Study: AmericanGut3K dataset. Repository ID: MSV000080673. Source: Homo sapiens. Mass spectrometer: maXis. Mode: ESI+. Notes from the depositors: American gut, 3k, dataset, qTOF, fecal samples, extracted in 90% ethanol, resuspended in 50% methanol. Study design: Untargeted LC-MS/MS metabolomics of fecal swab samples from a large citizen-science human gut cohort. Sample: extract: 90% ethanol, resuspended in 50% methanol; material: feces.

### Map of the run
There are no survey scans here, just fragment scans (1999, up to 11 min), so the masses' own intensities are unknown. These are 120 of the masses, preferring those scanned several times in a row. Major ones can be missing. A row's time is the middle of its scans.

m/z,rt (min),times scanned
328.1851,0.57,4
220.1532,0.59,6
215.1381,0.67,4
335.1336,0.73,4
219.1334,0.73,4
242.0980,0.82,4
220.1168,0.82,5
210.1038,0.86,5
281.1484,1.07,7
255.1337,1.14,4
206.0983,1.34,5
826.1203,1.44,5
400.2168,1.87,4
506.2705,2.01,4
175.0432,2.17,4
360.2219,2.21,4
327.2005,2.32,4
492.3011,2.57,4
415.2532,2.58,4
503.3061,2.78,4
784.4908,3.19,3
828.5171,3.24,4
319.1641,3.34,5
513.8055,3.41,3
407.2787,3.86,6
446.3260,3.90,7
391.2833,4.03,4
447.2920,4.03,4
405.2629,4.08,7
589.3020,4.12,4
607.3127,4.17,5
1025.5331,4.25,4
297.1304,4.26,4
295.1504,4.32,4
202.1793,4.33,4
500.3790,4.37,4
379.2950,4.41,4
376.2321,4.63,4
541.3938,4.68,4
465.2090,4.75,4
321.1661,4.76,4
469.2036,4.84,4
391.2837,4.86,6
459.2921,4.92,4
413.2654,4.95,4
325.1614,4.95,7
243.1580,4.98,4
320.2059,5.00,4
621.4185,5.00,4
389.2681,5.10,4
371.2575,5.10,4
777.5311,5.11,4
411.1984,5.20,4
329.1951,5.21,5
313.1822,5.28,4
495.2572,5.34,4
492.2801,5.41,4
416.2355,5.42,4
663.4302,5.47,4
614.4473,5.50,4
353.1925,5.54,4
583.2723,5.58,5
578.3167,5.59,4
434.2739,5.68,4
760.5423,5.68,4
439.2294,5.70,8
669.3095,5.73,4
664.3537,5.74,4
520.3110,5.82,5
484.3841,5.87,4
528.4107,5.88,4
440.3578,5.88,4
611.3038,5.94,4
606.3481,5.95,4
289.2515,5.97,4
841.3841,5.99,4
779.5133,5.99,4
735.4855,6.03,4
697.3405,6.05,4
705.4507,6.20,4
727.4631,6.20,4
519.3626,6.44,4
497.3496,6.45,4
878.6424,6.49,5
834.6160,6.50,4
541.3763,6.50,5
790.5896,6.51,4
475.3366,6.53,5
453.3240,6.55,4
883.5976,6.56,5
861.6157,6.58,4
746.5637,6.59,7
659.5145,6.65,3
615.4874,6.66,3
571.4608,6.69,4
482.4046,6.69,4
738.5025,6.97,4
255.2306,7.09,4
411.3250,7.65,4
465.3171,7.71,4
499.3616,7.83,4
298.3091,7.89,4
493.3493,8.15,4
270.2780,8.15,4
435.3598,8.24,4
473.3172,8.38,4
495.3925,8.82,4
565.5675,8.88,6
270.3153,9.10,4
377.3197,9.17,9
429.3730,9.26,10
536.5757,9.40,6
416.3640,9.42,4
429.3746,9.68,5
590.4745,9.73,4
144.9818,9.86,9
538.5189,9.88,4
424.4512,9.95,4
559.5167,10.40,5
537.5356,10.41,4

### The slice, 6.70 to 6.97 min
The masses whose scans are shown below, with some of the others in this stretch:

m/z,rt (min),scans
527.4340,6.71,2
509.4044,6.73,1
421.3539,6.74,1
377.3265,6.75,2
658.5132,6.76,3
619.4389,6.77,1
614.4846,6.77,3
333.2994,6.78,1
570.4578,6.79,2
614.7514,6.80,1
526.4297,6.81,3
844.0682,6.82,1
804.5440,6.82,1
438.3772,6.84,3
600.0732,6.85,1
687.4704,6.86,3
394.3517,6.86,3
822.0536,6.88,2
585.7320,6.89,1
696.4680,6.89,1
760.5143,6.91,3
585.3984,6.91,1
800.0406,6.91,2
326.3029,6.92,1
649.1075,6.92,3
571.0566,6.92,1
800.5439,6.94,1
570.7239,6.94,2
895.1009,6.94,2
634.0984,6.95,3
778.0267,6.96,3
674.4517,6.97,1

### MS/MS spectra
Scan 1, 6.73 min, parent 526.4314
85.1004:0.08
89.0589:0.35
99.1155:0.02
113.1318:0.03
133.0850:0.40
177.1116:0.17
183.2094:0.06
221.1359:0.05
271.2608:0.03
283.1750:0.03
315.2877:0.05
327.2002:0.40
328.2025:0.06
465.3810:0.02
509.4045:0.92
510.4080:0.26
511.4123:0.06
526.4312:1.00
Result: Likely formula C27H56O8 ([M+NH4]+, ion C27H60NO8+). (p = 0.92). Likely class: Organooxygen compounds.
Ranked candidates for C27H56O8 [M+NH4]+:
  0.23 CCCCCCCCCCCCCOCCOCCOCCOCCOCCOCCOCCO
  0.16 CC(C)CCCCCCCCCCOCCOCCOCCOCCOCCOCCOCCO
  0.61 not listed
Peak assignments:
  85.1004 C6H13+
  183.2094 C13H27+
  327.2002 C14H31O8+ loss of C13H29N
  509.4045 C27H57O8+ loss of NH3
  526.4312 precursor

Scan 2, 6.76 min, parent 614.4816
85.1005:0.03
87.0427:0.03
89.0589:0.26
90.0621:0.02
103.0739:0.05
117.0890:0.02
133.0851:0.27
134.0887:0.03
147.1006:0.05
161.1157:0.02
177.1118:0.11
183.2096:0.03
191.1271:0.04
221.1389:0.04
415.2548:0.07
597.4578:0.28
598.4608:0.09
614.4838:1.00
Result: Ion formula C31H68NO10+; adduct and structure open. (p = 0.98).
Peak assignments:
  85.1005 C6H13+
  87.0427 C4H7O2+
  89.0589 C4H9O2+
  103.0739 C5H11O2+
  133.0851 C6H13O3+
  147.1006 C7H15O3+
  161.1157 C8H17O3+
  183.2096 C13H27+
  191.1271 C9H19O4+
  221.1389 C13H19NO2+•
  614.4838 precursor

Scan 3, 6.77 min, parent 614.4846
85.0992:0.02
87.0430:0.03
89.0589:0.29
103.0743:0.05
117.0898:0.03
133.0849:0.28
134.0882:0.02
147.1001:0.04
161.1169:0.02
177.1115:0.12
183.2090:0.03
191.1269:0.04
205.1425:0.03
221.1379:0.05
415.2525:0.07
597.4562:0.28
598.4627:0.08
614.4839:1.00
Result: Tentatively CCCCCCCCCCCCCOCCOCCOCCOCCOCCOCCOCCOCCOCCO or a related isomer (C31H64O10, [M+NH4]+). (p = 0.51).
Ranked candidates for C31H64O10 [M+NH4]+:
  0.37 CCCCCCCCCCCCCOCCOCCOCCOCCOCCOCCOCCOCCOCCO
  0.06 CC(C)CCCCCCCCCCOCCOCCOCCOCCOCCOCCOCCOCCOCCO
  0.04 CCCCCCCCCCC(C)COCCOCCOCCOCCOCCOCCOCCOCCOCCO
  0.53 not listed
Peak assignments:
  87.0430 C4H7O2+
  89.0589 C4H9O2+
  103.0743 C5H11O2+
  117.0898 C6H13O2+
  133.0849 C6H13O3+
  147.1001 C7H15O3+
  161.1169 C8H17O3+
  183.2090 C13H27+
  191.1269 C9H19O4+
  205.1425 C10H21O4+
  221.1379 C10H21O5+
  415.2525 C18H39O10+ loss of C13H29N
  597.4562 C31H65O10+ loss of NH3
  614.4839 precursor

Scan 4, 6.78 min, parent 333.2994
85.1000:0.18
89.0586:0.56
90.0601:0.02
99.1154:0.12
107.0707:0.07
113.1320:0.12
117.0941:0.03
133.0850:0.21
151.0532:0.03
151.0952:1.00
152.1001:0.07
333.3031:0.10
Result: Tentatively 2-[2-(2-tridecoxyethoxy)ethoxy]ethanol, CCCCCCCCCCCCCOCCOCCOCCO or a related isomer (C19H40O4, [M+H]+). (p = 0.61).
Peak assignments:
  85.1000 C6H13+
  99.1154 C7H15+
  113.1320 C8H17+
  151.0952 C6H15O4+ loss of C13H26

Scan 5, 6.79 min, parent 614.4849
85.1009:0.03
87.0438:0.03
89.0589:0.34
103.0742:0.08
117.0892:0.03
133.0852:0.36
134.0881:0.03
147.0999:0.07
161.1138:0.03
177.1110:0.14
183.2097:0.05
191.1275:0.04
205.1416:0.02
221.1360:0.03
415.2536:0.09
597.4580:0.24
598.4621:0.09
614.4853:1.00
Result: Low-mass fragments fit 89.0589 C4H9O2+, 87.0438 C4H7O2+, 85.1009 C6H13+. Often a marker: 89.0589 (polyethylene glycol unit); isomers are possible. Formula: undetermined. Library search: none.

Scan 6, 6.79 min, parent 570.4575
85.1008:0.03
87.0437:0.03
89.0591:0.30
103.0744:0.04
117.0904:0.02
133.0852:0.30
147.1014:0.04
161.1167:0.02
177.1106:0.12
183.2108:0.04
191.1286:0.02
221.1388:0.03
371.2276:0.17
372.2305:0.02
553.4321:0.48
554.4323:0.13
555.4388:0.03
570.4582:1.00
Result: Low-mass fragments fit 147.1014 C7H15O3+, 89.0591 C4H9O2+, 87.0437 C4H7O2+, 85.1008 C6H13+. Often a marker: 89.0591 (polyethylene glycol unit); isomers are possible. Formula: undetermined. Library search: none.

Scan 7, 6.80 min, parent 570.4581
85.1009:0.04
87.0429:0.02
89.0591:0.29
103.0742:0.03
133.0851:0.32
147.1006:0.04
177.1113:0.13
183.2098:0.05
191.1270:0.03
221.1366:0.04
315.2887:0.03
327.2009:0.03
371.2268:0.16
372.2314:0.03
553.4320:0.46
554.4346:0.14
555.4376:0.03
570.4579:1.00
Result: Low-mass fragments fit 89.0591 C4H9O2+, 85.1009 C6H13+. Often a marker: 89.0591 (polyethylene glycol unit); isomers are possible. Formula: undetermined. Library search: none.

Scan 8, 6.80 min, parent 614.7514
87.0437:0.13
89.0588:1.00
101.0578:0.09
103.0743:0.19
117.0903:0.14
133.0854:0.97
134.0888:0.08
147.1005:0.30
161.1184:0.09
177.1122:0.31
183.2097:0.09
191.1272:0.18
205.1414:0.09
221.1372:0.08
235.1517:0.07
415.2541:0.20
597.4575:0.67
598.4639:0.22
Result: Low-mass fragments fit 133.0854 C6H13O3+, 89.0588 C4H9O2+, 87.0437 C4H7O2+. Often a marker: 133.0854 (polyethylene glycol unit), 89.0588 (polyethylene glycol unit); isomers are possible. Formula: undetermined. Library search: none.

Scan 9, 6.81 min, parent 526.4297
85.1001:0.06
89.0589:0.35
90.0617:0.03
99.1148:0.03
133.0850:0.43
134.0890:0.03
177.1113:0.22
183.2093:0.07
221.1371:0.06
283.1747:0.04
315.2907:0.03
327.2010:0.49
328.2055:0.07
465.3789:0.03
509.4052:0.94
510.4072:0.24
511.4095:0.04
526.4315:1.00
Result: Likely formula C27H56O8 ([M+NH4]+, ion C27H60NO8+). (p = 0.92). Likely class: Organooxygen compounds.
Ranked candidates for C27H56O8 [M+NH4]+:
  0.23 CCCCCCCCCCCCCOCCOCCOCCOCCOCCOCCOCCO
  0.16 CC(C)CCCCCCCCCCOCCOCCOCCOCCOCCOCCOCCO
  0.61 not listed
Peak assignments:
  85.1001 C6H13+
  183.2093 C13H27+
  283.1747 C12H27O7+
  327.2010 C14H31O8+ loss of C13H29N
  526.4315 precursor

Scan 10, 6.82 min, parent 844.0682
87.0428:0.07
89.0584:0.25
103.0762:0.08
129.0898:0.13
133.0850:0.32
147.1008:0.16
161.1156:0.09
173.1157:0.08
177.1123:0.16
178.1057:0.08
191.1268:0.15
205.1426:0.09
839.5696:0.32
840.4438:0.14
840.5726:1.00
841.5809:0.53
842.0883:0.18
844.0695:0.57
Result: Low-mass fragments fit 89.0584 C4H9O2+, 87.0428 C4H7O2+. Often a marker: 89.0584 (polyethylene glycol unit); isomers are possible. Formula: undetermined. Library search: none.

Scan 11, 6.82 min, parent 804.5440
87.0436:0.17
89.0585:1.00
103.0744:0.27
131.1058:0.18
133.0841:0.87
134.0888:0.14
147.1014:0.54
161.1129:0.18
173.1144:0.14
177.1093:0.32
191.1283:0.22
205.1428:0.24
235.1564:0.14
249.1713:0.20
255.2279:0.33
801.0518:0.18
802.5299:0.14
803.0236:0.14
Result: Low-mass fragments fit 147.1014 C7H15O3+, 89.0585 C4H9O2+, 87.0436 C4H7O2+. Often a marker: 89.0585 (polyethylene glycol unit); isomers are possible. Formula: undetermined. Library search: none.

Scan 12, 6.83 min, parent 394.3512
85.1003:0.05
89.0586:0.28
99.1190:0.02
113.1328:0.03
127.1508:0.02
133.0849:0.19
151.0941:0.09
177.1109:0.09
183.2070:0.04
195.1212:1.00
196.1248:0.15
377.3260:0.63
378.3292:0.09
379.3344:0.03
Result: Likely formula C21H44O5 ([M+NH4]+, ion C21H48NO5+). (p = 0.93).
Ranked candidates for C21H44O5 [M+NH4]+:
  0.26 2-[2-[2-(2-tridecoxyethoxy)ethoxy]ethoxy]ethanol, CCCCCCCCCCCCCOCCOCCOCCOCCO
  0.03 2-[2-[2-[2-(11-methyldodecoxy)ethoxy]ethoxy]ethoxy]ethanol, CC(C)CCCCCCCCCCOCCOCCOCCOCCO
  0.71 not listed
Peak assignments:
  85.1003 C6H13+
  195.1212 C8H19O5+ loss of C13H29N
  377.3260 C21H45O5+ loss of NH3

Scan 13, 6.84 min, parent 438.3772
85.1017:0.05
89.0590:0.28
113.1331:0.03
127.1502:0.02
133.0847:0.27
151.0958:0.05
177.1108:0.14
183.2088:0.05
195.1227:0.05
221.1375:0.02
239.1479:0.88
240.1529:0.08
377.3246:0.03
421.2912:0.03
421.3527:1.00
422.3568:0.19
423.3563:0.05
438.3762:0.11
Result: Likely formula C23H48O6 ([M+NH4]+, ion C23H52NO6+). (p = 0.97). Likely class: Organooxygen compounds.
Ranked candidates for C23H48O6 [M+NH4]+:
  0.37 2-[2-[2-[2-(2-tridecoxyethoxy)ethoxy]ethoxy]ethoxy]ethanol, CCCCCCCCCCCCCOCCOCCOCCOCCOCCO
  0.03 CCCCCCCCCCC(C)COCCOCCOCCOCCOCCO (in silico)
  0.60 not listed
Peak assignments:
  151.0958 C6H15O4+
  183.2088 C13H27+
  239.1479 C10H23O6+ loss of C13H29N
  438.3762 precursor

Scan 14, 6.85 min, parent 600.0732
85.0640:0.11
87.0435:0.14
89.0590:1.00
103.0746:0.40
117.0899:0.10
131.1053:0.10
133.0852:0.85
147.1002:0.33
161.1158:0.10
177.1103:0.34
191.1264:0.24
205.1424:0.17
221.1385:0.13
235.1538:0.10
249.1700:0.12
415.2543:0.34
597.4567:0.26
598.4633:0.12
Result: Low-mass fragments fit 89.0590 C4H9O2+, 87.0435 C4H7O2+. Often a marker: 89.0590 (polyethylene glycol unit); isomers are possible. Formula: undetermined. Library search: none.

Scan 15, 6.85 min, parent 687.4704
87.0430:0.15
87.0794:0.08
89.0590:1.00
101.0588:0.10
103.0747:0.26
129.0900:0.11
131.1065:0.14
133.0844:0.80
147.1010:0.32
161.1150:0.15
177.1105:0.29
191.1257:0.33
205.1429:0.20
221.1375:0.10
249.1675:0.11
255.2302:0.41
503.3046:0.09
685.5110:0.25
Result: Low-mass fragments fit 147.1010 C7H15O3+, 131.1065 C7H15O2+, 89.0590 C4H9O2+, 87.0430 C4H7O2+. Often a marker: 89.0590 (polyethylene glycol unit); isomers are possible. Candidate ion formulas, none certain: C37H67O11+ 0.13. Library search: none.

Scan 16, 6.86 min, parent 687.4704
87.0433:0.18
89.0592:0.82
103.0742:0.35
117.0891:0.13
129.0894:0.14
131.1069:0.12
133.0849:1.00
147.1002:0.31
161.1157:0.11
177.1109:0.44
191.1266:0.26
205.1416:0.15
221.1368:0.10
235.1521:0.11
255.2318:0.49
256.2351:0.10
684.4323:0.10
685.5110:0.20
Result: Low-mass fragments fit 89.0592 C4H9O2+, 87.0433 C4H7O2+. Often a marker: 89.0592 (polyethylene glycol unit); isomers are possible. Formula: undetermined. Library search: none.

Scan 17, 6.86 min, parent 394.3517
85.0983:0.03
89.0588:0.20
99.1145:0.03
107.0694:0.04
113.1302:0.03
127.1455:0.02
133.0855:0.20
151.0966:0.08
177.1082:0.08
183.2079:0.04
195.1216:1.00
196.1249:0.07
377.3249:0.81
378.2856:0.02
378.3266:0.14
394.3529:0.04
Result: Likely formula C21H44O5 ([M+NH4]+, ion C21H48NO5+). (p = 0.94).
Ranked candidates for C21H44O5 [M+NH4]+:
  0.26 2-[2-[2-(2-tridecoxyethoxy)ethoxy]ethoxy]ethanol, CCCCCCCCCCCCCOCCOCCOCCOCCO
  0.03 2-[2-[2-[2-(11-methyldodecoxy)ethoxy]ethoxy]ethoxy]ethanol, CC(C)CCCCCCCCCCOCCOCCOCCOCCO
  0.71 not listed
Peak assignments:
  195.1216 C8H19O5+ loss of C13H29N
  377.3249 C21H45O5+ loss of NH3
  394.3529 precursor

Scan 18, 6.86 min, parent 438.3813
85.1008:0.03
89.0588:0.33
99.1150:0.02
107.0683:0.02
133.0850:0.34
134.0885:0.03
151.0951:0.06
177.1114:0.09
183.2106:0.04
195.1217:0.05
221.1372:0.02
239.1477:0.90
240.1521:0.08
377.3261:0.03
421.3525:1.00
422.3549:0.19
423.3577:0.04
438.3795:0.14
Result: Likely formula C23H48O6 ([M+NH4]+, ion C23H52NO6+). (p = 0.97).
Peak assignments:
  151.0951 C6H15O4+
  195.1217 C8H19O5+
  239.1477 C10H23O6+ loss of C13H29N
  438.3795 precursor

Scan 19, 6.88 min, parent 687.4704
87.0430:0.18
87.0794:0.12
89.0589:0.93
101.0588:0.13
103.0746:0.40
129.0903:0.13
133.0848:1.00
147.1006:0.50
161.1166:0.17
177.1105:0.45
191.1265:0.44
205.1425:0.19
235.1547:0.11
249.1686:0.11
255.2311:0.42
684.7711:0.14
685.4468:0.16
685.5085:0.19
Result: Low-mass fragments fit 161.1166 C8H17O3+, 89.0589 C4H9O2+, 87.0430 C4H7O2+. Often a marker: 89.0589 (polyethylene glycol unit); isomers are possible. Candidate ion formulas, none certain: C37H67O11+ 0.08. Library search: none.

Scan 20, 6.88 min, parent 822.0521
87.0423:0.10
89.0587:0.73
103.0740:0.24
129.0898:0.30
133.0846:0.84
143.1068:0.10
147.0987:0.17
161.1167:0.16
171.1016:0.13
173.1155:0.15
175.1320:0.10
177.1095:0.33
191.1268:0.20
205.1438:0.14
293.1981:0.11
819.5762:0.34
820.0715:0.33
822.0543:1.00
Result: Low-mass fragments fit 161.1167 C8H17O3+, 89.0587 C4H9O2+. Often a marker: 89.0587 (polyethylene glycol unit); isomers are possible. Formula: undetermined. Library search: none.

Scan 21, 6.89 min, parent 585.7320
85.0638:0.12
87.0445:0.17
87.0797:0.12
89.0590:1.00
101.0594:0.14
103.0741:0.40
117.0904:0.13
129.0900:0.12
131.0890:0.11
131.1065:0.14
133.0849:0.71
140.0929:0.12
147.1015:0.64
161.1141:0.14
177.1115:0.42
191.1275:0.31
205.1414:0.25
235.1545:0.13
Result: Low-mass fragments fit 147.1015 C7H15O3+, 131.1065 C7H15O2+, 101.0594 C5H9O2+, 89.0590 C4H9O2+. Often a marker: 89.0590 (polyethylene glycol unit); isomers are possible. Formula: undetermined. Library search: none.

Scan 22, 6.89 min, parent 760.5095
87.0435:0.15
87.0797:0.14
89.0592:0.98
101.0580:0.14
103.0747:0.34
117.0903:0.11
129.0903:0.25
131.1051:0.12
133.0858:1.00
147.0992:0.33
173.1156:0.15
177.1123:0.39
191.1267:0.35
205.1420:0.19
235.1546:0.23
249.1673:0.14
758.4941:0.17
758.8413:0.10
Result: Low-mass fragments fit 133.0858 C6H13O3+, 89.0592 C4H9O2+, 87.0435 C4H7O2+. Often a marker: 133.0858 (polyethylene glycol unit), 89.0592 (polyethylene glycol unit); isomers are possible. Formula: undetermined. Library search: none.

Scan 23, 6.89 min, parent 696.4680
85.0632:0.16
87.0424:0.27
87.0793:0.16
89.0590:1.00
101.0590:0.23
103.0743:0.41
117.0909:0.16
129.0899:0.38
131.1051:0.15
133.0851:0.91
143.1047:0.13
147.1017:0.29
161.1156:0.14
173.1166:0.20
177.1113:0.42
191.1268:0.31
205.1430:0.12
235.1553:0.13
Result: Candidate ion formulas, none certain: C38H66NO10+ 0.52. Assuming C38H66NO10+: assigned ions: 205.1430 C10H21O4+, 191.1268 C9H19O4+, 173.1166 C9H17O3+, 161.1156 C8H17O3+, 143.1047 C8H15O2+, 131.1051 C7H15O2+, 129.0899 C7H13O2+, 117.0909 C6H13O2+, 103.0743 C5H11O2+, 101.0590 C5H9O2+, 87.0793 C5H11O+, 87.0424 C4H7O2+, 85.0632 C5H9O+. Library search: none.

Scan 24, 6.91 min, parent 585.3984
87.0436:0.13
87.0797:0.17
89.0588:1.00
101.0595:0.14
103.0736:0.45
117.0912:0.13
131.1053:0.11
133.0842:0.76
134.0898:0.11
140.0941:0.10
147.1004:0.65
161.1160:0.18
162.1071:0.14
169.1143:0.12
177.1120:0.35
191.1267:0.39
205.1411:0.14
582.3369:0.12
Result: Ion formula probably C32H57O9+. (p = 0.57).
Peak assignments:
  87.0436 C4H7O2+
  87.0797 C5H11O+
  101.0595 C5H9O2+
  103.0736 C5H11O2+
  117.0912 C6H13O2+
  131.1053 C7H15O2+
  147.1004 C7H15O3+
  161.1160 C8H17O3+
  191.1267 C9H19O4+
  205.1411 C10H21O4+

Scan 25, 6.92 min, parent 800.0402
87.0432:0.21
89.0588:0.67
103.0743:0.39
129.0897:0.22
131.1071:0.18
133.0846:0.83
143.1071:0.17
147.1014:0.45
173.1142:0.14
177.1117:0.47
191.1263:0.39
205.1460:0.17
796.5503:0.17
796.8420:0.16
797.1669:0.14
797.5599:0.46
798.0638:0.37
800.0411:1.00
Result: Low-mass fragments fit 147.1014 C7H15O3+, 89.0588 C4H9O2+, 87.0432 C4H7O2+. Often a marker: 89.0588 (polyethylene glycol unit); isomers are possible. Formula: undetermined. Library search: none.

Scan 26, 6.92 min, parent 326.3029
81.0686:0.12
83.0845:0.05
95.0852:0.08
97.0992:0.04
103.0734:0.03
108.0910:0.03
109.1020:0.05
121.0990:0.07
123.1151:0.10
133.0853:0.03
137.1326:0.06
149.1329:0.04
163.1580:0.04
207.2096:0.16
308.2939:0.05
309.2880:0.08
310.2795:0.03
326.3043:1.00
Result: Ion formula C20H40NO2+; adduct and structure open. A better scan would help confirm this. (p = 0.96).
Peak assignments:
  81.0686 C6H9+
  83.0845 C6H11+
  95.0852 C7H11+
  123.1151 C9H15+
  137.1326 C10H17+ loss of C10H23NO2
  207.2096 C15H27+ loss of C5H13NO2
  308.2939 C20H38NO+ loss of H2O
  326.3043 precursor

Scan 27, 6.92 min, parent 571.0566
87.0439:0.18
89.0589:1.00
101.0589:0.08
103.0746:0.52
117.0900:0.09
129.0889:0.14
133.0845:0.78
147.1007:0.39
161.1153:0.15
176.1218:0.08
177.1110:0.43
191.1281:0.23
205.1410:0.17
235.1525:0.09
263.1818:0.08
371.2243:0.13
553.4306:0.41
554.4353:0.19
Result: Low-mass fragments fit 89.0589 C4H9O2+, 87.0439 C4H7O2+. Often a marker: 89.0589 (polyethylene glycol unit); isomers are possible. Formula: undetermined. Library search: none.

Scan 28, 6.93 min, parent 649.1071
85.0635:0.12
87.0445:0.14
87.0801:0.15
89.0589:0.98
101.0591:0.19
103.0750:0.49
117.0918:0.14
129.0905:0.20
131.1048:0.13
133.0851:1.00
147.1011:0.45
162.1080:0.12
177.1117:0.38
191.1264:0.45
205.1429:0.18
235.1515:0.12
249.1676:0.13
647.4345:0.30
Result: Low-mass fragments fit 147.1011 C7H15O3+, 129.0905 C7H13O2+, 103.0750 C5H11O2+, 89.0589 C4H9O2+, 87.0801 C5H11O+, 87.0445 C4H7O2+. Often a marker: 89.0589 (polyethylene glycol unit); isomers are possible. Formula: undetermined. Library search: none.

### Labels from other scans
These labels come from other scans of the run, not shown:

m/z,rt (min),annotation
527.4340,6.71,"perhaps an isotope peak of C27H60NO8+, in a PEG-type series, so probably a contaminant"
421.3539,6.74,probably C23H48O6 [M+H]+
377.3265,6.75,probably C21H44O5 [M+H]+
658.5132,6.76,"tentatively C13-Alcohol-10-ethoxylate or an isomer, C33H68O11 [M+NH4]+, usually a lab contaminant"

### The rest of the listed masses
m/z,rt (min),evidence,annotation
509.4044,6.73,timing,"probably [M+H]+ of the molecule that gives 526.4297 (C27H56O8), in a PEG-type series, so probably a contaminant"
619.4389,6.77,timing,"probably [M+Na]+ of the molecule that gives 614.4846 (tentatively CCCCCCCCCCCCCOCCOCCOCCOCCOCCOCCOCCOCCOCCO or an isomer), usually a lab contaminant"
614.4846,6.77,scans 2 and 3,"tentatively CCCCCCCCCCCCCOCCOCCOCCOCCOCCOCCOCCOCCOCCO or an isomer, C31H64O10 [M+NH4]+, usually a lab contaminant"
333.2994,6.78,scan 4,"tentatively 2-[2-(2-tridecoxyethoxy)ethoxy]ethanol or an isomer, C19H40O4 [M+H]+, usually a lab contaminant"
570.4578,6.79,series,"probably an ethoxylated polymer, one of a series with steps of C2H4O"
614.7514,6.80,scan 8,not assigned
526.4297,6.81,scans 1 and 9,"probably C27H56O8 [M+NH4]+, in a PEG-type series, so probably a contaminant"
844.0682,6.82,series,"probably an ethoxylated polymer, one of a series with steps of C2H4O"
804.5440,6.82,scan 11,not assigned
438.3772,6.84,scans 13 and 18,"probably C23H48O6 [M+NH4]+, in a PEG-type series, so probably a contaminant"
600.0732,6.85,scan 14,not assigned
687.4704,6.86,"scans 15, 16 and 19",not assigned
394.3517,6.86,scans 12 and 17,"probably C21H44O5 [M+NH4]+, in a PEG-type series, so probably a contaminant"
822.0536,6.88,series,"probably an ethoxylated polymer, one of a series with steps of C2H4O"
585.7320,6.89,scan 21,not assigned
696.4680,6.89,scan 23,not assigned
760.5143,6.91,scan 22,not assigned
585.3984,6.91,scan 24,tentatively C32H57O9+
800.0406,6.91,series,"probably an ethoxylated polymer, one of a series with steps of C2H4O"
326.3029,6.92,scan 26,probably C20H40NO2+
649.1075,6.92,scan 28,not assigned
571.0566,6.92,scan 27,not assigned
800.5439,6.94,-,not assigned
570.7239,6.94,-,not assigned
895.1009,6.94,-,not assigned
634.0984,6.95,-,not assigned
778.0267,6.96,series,"probably an ethoxylated polymer, one of a series with steps of C2H4O"
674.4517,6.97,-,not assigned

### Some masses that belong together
- At 6.77 min, 2 masses probably come from one molecule, tentatively CCCCCCCCCCCCCOCCOCCOCCOCCOCCOCCOCCOCCOCCO or an isomer (C31H64O10), usually a lab contaminant: 614.4846 [M+NH4]+ and 619.4389 [M+Na]+.
- At 6.81 min, 2 masses probably come from one molecule, C27H56O8, in a PEG-type series, so probably a contaminant: 526.4297 [M+NH4]+ and 509.4044 [M+H]+.